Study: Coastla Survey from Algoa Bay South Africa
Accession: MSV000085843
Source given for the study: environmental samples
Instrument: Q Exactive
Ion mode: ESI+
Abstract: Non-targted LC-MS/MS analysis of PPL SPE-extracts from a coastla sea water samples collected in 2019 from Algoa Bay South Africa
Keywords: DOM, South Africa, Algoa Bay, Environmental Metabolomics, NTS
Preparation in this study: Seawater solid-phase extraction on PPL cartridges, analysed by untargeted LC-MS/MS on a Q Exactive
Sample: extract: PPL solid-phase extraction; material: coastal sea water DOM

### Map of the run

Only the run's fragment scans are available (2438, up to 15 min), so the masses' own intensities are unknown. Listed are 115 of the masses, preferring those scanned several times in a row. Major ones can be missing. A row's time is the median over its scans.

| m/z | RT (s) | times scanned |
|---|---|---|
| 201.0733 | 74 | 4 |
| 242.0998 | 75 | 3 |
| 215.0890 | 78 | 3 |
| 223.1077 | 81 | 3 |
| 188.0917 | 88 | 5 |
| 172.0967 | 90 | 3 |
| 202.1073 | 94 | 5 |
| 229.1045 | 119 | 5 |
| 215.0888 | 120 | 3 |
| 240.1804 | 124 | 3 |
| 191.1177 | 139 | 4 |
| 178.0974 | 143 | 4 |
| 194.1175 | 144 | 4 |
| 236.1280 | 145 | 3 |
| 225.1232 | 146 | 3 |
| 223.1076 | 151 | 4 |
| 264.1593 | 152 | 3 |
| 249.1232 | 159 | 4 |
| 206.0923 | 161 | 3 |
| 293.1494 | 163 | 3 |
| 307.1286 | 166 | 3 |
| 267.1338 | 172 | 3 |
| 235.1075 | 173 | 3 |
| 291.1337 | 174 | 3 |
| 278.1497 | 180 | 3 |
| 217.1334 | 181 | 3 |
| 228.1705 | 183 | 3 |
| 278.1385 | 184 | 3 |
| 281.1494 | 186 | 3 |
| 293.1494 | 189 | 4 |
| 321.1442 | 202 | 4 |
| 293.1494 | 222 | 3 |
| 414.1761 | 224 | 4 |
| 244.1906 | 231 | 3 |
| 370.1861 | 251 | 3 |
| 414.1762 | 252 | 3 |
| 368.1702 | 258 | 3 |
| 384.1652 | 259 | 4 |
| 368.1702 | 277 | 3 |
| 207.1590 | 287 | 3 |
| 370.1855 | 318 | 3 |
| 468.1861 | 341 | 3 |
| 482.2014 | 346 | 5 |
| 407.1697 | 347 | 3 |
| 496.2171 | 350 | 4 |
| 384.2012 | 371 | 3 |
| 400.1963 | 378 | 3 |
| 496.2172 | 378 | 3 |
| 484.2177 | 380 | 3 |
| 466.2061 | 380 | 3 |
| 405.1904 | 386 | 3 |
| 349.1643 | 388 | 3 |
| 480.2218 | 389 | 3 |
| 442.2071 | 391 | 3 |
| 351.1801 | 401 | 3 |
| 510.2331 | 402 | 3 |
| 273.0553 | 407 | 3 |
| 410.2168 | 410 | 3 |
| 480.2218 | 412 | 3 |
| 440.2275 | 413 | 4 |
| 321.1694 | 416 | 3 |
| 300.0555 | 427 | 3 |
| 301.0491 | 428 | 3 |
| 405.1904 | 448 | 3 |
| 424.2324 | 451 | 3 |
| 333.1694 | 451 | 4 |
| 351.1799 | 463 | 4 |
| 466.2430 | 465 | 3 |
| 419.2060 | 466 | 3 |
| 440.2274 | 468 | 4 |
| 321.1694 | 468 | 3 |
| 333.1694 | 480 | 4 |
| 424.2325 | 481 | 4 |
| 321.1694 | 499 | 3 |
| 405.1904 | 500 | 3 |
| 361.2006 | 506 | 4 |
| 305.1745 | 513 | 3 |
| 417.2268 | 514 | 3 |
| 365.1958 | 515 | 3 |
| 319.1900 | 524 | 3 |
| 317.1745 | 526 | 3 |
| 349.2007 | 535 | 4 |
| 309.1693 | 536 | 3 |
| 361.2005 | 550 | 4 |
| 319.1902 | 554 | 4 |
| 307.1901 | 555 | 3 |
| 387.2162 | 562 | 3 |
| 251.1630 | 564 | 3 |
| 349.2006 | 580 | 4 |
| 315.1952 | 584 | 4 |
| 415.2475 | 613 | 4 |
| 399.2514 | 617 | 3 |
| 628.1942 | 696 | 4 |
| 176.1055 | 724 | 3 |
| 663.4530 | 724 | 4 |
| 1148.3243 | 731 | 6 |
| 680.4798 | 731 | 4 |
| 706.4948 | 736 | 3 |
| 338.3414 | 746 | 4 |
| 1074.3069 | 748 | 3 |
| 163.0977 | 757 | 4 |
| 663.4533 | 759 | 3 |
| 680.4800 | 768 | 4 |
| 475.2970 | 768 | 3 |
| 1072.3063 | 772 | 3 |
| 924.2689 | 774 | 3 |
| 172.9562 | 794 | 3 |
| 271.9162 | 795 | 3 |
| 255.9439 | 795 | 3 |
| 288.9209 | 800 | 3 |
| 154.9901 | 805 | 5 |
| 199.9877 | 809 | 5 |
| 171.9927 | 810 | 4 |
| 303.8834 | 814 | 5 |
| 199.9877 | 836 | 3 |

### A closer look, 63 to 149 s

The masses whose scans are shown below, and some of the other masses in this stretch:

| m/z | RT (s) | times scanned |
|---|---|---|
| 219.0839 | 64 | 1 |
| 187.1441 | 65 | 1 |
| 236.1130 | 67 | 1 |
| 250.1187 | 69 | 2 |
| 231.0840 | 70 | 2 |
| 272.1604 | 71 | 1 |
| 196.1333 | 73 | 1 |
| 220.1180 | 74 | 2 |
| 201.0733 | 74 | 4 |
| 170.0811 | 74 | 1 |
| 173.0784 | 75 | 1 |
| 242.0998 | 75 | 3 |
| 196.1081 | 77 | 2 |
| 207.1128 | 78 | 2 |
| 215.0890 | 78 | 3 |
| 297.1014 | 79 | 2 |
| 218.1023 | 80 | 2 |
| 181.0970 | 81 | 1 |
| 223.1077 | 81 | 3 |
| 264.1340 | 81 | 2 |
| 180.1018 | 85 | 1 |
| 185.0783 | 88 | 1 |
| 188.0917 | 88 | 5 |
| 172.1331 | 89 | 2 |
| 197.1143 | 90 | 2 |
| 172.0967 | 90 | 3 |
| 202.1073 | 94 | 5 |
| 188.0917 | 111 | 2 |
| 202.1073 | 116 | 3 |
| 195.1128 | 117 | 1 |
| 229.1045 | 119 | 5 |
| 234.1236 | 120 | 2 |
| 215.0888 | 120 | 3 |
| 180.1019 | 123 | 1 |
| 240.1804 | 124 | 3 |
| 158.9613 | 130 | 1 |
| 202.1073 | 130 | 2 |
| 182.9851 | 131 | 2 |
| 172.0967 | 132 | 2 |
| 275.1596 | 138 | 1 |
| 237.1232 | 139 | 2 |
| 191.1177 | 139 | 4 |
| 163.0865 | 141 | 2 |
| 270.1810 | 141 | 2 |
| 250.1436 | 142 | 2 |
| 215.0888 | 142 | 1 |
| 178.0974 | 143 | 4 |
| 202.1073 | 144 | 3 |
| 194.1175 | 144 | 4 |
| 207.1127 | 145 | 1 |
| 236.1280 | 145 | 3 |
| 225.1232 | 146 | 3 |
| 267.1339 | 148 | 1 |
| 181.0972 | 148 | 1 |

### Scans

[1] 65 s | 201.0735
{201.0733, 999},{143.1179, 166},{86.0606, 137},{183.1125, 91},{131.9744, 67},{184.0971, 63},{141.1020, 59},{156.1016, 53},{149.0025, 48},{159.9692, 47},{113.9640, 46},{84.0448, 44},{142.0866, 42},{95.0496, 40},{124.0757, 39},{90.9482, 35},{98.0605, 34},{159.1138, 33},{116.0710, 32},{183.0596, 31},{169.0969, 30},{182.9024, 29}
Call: Best ion formula, uncertain: C7H14NaO5+. This scan alone may not settle the call.

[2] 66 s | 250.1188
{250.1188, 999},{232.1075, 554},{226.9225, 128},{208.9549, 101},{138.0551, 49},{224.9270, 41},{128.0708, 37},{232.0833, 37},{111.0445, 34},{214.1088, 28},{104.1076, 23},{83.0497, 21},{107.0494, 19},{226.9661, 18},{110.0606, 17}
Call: Best ion formula, uncertain: C12H16N3O3+.
Peaks: 250.1188 C12H16N3O3+ (precursor); 232.1075 C12H14N3O2+ loss of H2O; 138.0551 C7H8NO2+; 128.0708 C6H10NO2+; 111.0445 C6H7O2+

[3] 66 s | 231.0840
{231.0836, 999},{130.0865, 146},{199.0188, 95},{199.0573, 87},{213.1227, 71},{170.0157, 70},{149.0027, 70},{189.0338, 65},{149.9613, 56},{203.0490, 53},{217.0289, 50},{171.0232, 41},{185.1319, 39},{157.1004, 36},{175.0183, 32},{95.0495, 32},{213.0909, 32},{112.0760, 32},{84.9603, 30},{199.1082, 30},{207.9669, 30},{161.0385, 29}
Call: Losses from the precursor: CH4O to 199.0573. Low-mass fragments fit 112.0760 C6H10NO+, 95.0495 C6H7O+.

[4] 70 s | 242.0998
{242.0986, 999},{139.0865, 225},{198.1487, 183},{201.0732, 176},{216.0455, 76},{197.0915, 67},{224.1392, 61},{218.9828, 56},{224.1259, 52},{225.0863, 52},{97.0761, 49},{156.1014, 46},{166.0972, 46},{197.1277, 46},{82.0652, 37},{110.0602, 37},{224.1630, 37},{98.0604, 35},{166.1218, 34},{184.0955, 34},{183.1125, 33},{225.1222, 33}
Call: Best ion formula, uncertain: C9H17NNaO5+. This scan alone may not settle the call.

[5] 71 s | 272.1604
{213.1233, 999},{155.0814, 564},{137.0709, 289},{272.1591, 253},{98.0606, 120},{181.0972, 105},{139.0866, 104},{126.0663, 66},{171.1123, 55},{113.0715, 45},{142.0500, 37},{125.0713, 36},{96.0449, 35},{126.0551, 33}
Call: Best ion formula, uncertain: C12H22N3O4+.
Peaks: 272.1591 C12H22N3O4+ (precursor); 213.1233 C10H17N2O3+ loss of C2H5NO; 181.0972 C9H13N2O2+ loss of C3H9NO2; 171.1123 C8H15N2O2+; 155.0814 C7H11N2O2+; 139.0866 C7H11N2O+; 137.0709 C7H9N2O+; 126.0663 C5H8N3O+; 113.0715 C5H9N2O+; 98.0606 C5H8NO+

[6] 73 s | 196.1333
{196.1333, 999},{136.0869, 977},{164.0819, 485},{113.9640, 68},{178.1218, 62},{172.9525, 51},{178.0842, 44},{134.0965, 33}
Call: Best ion formula, uncertain: C11H18NO2+. This scan alone may not settle the call.

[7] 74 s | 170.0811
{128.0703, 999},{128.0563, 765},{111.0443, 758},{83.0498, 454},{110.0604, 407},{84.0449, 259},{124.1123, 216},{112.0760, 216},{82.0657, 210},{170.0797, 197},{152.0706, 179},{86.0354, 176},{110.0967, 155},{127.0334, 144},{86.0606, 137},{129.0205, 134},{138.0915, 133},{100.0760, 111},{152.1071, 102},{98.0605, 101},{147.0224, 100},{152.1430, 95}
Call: Composition C8H12NO3+; not identified further. Possibly formed in the source.
Peaks: 170.0797 C8H12NO3+ (precursor); 152.0706 C8H10NO2+ loss of H2O; 128.0703 C6H10NO2+ loss of C2H2O; 112.0760 C6H10NO+ loss of C2H2O2; 111.0443 C6H7O2+ loss of C2H5NO; 110.0604 C6H8NO+ loss of C2H4O2; 100.0760 C5H10NO+ loss of C3H2O2; 98.0605 C5H8NO+ loss of C3H4O2; 86.0606 C4H8NO+ loss of C4H4O2; 84.0449 C4H6NO+ loss of C4H6O2; 83.0498 C5H7O+ loss of C3H5NO2; 82.0657 C5H8N+ loss of C3H4O3

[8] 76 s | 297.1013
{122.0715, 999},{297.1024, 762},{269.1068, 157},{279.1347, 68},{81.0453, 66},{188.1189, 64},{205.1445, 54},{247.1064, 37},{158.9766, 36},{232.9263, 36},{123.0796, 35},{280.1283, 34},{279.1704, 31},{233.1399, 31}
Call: Composition C12H17N4O3S+; not identified further. Class: Diazines.
Peaks: 297.1024 C12H17N4O3S+ (precursor); 269.1068 C11H17N4O2S+ loss of CO; 205.1445 C11H17N4+ loss of CO3S; 188.1189 C11H14N3+; 122.0715 C6H8N3+; 81.0453 C4H5N2+

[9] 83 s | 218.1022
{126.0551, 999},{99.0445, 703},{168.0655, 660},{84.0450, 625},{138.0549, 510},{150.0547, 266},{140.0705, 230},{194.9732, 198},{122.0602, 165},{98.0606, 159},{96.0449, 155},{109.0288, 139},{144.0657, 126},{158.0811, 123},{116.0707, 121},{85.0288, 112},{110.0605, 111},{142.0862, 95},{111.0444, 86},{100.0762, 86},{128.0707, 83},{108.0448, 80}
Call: Composition C9H16NO5+; not identified further.
Peaks: 168.0655 C8H10NO3+; 158.0811 C7H12NO3+ loss of C2H4O2; 150.0547 C8H8NO2+; 144.0657 C6H10NO3+ loss of C3H6O2; 142.0862 C7H12NO2+ loss of C2H4O3; 140.0705 C7H10NO2+ loss of C2H6O3; 138.0549 C7H8NO2+; 128.0707 C6H10NO2+ loss of C3H6O3; 126.0551 C6H8NO2+ loss of C3H8O3; 122.0602 C7H8NO+; 116.0707 C5H10NO2+; 111.0444 C6H7O2+; 110.0605 C6H8NO+; 109.0288 C6H5O2+; 108.0448 C6H6NO+; 100.0762 C5H10NO+; 99.0445 C5H7O2+; 98.0606 C5H8NO+; 96.0449 C5H6NO+; 85.0288 C4H5O2+; 84.0450 C4H6NO+

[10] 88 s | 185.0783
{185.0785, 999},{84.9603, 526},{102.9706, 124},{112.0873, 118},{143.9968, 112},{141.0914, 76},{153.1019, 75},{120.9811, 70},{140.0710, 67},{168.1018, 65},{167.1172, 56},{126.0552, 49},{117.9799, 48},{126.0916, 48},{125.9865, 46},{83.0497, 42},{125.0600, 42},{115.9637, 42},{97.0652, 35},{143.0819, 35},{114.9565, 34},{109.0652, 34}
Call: Best ion formula, uncertain: C7H14NaO4+. The call may need more than this one scan.

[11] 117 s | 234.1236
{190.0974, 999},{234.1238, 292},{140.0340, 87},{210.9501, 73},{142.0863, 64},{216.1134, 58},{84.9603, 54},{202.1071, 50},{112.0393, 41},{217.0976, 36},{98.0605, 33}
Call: Best ion formula, uncertain: C12H16N3O2+.
Peaks: 234.1238 C12H16N3O2+ (precursor); 216.1134 C12H14N3O+ loss of H2O; 190.0974 C10H12N3O+ loss of C2H4O; 142.0863 C7H12NO2+ loss of C5H4N2; 112.0393 C5H6NO2+

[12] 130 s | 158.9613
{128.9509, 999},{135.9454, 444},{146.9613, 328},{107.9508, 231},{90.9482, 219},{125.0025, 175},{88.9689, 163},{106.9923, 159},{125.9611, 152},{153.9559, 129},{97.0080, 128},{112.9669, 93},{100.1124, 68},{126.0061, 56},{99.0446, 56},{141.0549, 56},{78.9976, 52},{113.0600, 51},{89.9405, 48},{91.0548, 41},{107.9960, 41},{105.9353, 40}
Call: Reads as salt cluster ion.

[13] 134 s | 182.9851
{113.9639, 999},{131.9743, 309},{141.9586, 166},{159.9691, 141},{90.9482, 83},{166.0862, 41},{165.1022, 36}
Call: Reads as inorganic or metal-containing ion. This scan alone may not settle the call.

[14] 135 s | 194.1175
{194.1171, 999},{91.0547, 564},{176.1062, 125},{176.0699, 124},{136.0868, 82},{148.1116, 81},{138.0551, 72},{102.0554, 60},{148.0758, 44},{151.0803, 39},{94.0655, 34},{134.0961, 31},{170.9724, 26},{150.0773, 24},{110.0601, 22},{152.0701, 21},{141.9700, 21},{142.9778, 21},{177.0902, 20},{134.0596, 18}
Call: Ion C11H16NO2+, likely [M+H]+ of C11H15NO2; structure open.
Peaks: 194.1171 C11H16NO2+ (precursor); 176.1062 C11H14NO+ loss of H2O; 148.1116 C10H14N+ loss of CH2O2; 148.0758 C9H10NO+ loss of C2H6O; 138.0551 C7H8NO2+ loss of C4H8; 134.0961 C9H12N+ loss of C2H4O2; 102.0554 C4H8NO2+ loss of C7H8; 94.0655 C6H8N+; 91.0547 C7H7+

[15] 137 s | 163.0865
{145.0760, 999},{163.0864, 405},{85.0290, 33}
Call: Composition C9H11N2O+; not identified further. Possibly formed in the source.
Peaks: 163.0864 C9H11N2O+ (precursor); 145.0760 C9H9N2+ loss of H2O

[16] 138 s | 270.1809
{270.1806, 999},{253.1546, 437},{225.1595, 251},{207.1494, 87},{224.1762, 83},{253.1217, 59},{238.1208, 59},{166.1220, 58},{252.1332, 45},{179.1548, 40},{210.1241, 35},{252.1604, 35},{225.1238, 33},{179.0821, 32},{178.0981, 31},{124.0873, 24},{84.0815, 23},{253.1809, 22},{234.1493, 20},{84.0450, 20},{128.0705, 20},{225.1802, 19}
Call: Composition C13H24N3O3+; not identified further.
Peaks: 270.1806 C13H24N3O3+ (precursor); 253.1546 C13H21N2O3+ loss of NH3; 225.1595 C12H21N2O2+ loss of CH3NO; 225.1238 C11H17N2O3+ loss of C2H7N; 224.1762 C12H22N3O+ loss of CH2O2; 210.1241 C10H16N3O2+ loss of C3H8O; 207.1494 C12H19N2O+ loss of CH5NO2; 179.1548 C11H19N2+ loss of C2H5NO3; 166.1220 C10H16NO+; 128.0705 C6H10NO2+; 124.0873 C6H10N3+; 84.0815 C5H10N+; 84.0450 C4H6NO+

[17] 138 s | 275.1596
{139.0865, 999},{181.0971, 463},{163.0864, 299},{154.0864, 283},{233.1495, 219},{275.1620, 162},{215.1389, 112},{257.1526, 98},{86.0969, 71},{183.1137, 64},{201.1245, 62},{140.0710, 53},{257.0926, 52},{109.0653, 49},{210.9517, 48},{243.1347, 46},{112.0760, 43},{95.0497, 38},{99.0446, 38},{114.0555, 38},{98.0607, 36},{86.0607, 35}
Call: Composition C12H23N2O5+; not identified further.
Peaks: 275.1620 C12H23N2O5+ (precursor); 243.1347 C11H19N2O4+ loss of CH4O; 233.1495 C10H21N2O4+ loss of C2H2O; 215.1389 C10H19N2O3+ loss of C2H4O2; 201.1245 C9H17N2O3+ loss of C3H6O2; 183.1137 C9H15N2O2+ loss of C3H8O3; 181.0971 C9H13N2O2+; 163.0864 C9H11N2O+; 154.0864 C8H12NO2+; 140.0710 C7H10NO2+; 139.0865 C7H11N2O+; 112.0760 C6H10NO+; 109.0653 C7H9O+; 86.0969 C5H12N+

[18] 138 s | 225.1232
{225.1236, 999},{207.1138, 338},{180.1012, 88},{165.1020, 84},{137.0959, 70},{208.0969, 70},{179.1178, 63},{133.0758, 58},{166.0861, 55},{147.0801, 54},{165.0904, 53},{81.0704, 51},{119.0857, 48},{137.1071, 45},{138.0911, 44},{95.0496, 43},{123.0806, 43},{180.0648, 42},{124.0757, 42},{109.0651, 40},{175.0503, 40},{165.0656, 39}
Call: Ion C11H17N2O3+, likely [M+H]+ of C11H16N2O3; structure open.
Peaks: 225.1236 C11H17N2O3+ (precursor); 208.0969 C11H14NO3+ loss of NH3; 207.1138 C11H15N2O2+ loss of H2O; 180.1012 C10H14NO2+ loss of CH3NO; 180.0648 C9H10NO3+ loss of C2H7N; 179.1178 C10H15N2O+ loss of CH2O2; 166.0861 C9H12NO2+ loss of C2H5NO; 165.1020 C9H13N2O+ loss of C2H4O2; 165.0904 C10H13O2+ loss of CH4N2O; 165.0656 C8H9N2O2+ loss of C3H8O; 147.0801 C10H11O+ loss of CH6N2O2; 138.0911 C8H12NO+ loss of C3H5NO2; 137.1071 C8H13N2+ loss of C3H4O3; 137.0959 C9H13O+ loss of C2H4N2O2; 133.0758 C8H9N2+ loss of C3H8O3; 124.0757 C7H10NO+; 119.0857 C9H11+; 109.0651 C7H9O+; 95.0496 C6H7O+; 81.0704 C6H9+
Candidates for C11H16N2O3 [M+H]+, with the chance of each: Butalbital, C=CCC1(CC(C)C)C(=O)NC(=O)NC1=O 0.14; 6-(6-oxopiperidine-2-carbonyl)piperidin-2-one, O=C1CCCC(C(=O)C2CCCC(=O)N2)N1 0.04; none of these 0.82

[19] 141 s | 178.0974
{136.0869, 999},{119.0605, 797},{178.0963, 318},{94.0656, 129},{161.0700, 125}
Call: Ion C9H12N3O+, likely [M+H]+ of C9H11N3O; structure open.
Peaks: 178.0963 C9H12N3O+ (precursor); 136.0869 C7H10N3+ loss of C2H2O; 119.0605 C7H7N2+ loss of C2H5NO; 94.0656 C6H8N+ loss of C3H4N2O

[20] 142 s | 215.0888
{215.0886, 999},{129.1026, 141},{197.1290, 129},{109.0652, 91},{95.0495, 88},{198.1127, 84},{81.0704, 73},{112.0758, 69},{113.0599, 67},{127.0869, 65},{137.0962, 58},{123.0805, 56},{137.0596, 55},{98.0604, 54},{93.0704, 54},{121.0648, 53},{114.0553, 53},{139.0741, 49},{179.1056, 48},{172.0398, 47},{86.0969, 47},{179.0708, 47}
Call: Low-mass fragments fit 112.0758 C6H10NO+, 98.0604 C5H8NO+.

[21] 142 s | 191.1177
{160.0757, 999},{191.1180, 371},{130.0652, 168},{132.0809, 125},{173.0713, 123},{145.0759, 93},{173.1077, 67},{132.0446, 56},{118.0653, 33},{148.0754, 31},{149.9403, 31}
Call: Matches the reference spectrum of alline. Formula C11H14N2O, ion [M+H]+, structure CN1CCC2(O)c3ccccc3NC12. Belongs to Organoheterocyclic compounds > Indoles and derivatives.
Peaks: 191.1180 C11H15N2O+ (precursor); 160.0757 C10H10NO+ loss of CH5N; 148.0754 C9H10NO+ loss of C2H5N; 132.0809 C9H10N+ loss of C2H5NO; 132.0446 C8H6NO+ loss of C3H9N; 130.0652 C9H8N+ loss of C2H7NO; 118.0653 C8H8N+ loss of C3H7NO

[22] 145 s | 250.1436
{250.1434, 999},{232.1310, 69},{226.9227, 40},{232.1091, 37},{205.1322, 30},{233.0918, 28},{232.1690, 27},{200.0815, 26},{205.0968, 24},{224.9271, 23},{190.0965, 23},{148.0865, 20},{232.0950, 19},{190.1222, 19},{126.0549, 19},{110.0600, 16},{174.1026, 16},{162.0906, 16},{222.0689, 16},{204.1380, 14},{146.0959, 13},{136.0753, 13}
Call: Composition C14H20NO3+; not identified further.

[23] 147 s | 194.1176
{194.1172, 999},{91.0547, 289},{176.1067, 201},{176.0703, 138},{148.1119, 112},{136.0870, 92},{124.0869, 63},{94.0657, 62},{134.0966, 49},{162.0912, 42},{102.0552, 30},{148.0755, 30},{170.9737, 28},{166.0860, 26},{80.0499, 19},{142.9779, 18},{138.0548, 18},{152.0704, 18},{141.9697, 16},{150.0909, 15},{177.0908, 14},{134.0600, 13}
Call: Ion C11H16NO2+, likely [M+H]+ of C11H15NO2; structure open.
Peaks: 194.1172 C11H16NO2+ (precursor); 177.0908 C11H13O2+ loss of NH3; 176.1067 C11H14NO+ loss of H2O; 166.0860 C9H12NO2+ loss of C2H4; 162.0912 C10H12NO+ loss of CH4O; 152.0704 C8H10NO2+ loss of C3H6; 150.0909 C9H12NO+ loss of C2H4O; 148.1119 C10H14N+ loss of CH2O2; 148.0755 C9H10NO+ loss of C2H6O; 138.0548 C7H8NO2+ loss of C4H8; 134.0966 C9H12N+ loss of C2H4O2; 134.0600 C8H8NO+ loss of C3H8O; 102.0552 C4H8NO2+ loss of C7H8; 94.0657 C6H8N+; 91.0547 C7H7+; 80.0499 C5H6N+

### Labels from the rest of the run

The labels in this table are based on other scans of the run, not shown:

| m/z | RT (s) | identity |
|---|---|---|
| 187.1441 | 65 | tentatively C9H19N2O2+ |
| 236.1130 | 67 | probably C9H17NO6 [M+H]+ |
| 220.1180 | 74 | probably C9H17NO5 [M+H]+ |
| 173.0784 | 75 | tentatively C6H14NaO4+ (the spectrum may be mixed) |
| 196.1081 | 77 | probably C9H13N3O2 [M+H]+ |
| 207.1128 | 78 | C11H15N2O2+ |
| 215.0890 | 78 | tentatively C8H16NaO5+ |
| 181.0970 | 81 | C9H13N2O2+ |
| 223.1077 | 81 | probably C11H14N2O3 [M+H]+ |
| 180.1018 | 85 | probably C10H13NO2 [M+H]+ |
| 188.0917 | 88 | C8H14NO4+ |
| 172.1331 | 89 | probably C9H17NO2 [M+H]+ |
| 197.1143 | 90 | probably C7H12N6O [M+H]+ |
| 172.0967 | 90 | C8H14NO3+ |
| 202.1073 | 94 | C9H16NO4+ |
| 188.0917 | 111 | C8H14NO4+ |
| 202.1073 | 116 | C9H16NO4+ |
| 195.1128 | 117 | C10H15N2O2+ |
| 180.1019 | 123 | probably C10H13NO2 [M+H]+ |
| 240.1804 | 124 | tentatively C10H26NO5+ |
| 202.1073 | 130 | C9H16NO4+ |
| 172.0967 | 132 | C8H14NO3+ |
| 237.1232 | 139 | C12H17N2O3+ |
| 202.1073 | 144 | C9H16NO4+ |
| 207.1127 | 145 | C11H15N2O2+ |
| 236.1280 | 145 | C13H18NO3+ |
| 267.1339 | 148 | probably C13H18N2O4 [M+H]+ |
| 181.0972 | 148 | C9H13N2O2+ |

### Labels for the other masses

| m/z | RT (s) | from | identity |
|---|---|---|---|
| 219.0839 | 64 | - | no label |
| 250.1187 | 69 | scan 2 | tentatively C12H16N3O3+ |
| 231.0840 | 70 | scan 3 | no label |
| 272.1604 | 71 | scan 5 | tentatively C12H22N3O4+ |
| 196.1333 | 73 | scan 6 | tentatively C11H18NO2+ |
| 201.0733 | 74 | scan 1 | tentatively C7H14NaO5+ |
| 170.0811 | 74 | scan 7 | C8H12NO3+ |
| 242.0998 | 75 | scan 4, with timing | probably [M+Na]+ of the molecule that gives 220.1180 (C9H17NO5) |
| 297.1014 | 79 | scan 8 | C12H17N4O3S+ |
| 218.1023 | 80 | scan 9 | C9H16NO5+ |
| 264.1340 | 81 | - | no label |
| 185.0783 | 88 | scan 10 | tentatively C7H14NaO4+ |
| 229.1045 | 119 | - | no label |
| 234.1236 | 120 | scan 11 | tentatively C12H16N3O2+ |
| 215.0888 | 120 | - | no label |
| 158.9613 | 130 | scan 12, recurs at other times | probably a salt cluster ion (perhaps background, or a peak's tail) |
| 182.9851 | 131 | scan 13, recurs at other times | probably an inorganic or metal-containing ion (perhaps background, or a peak's tail) |
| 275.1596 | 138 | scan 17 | C12H23N2O5+ |
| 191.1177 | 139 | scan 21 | putatively alline, C11H14N2O [M+H]+ |
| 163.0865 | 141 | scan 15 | C9H11N2O+ |
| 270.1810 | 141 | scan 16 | C13H24N3O3+ |
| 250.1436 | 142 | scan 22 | probably C14H20NO3+ |
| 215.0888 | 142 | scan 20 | no label |
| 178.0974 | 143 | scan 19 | probably C9H11N3O [M+H]+ |
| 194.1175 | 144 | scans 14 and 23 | probably C11H15NO2 [M+H]+ |
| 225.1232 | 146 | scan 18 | probably C11H16N2O3 [M+H]+ |

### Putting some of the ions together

- At 74 s, 2 masses probably come from one molecule, C9H17NO5: 220.1180 [M+H]+ and 242.0998 [M+Na]+.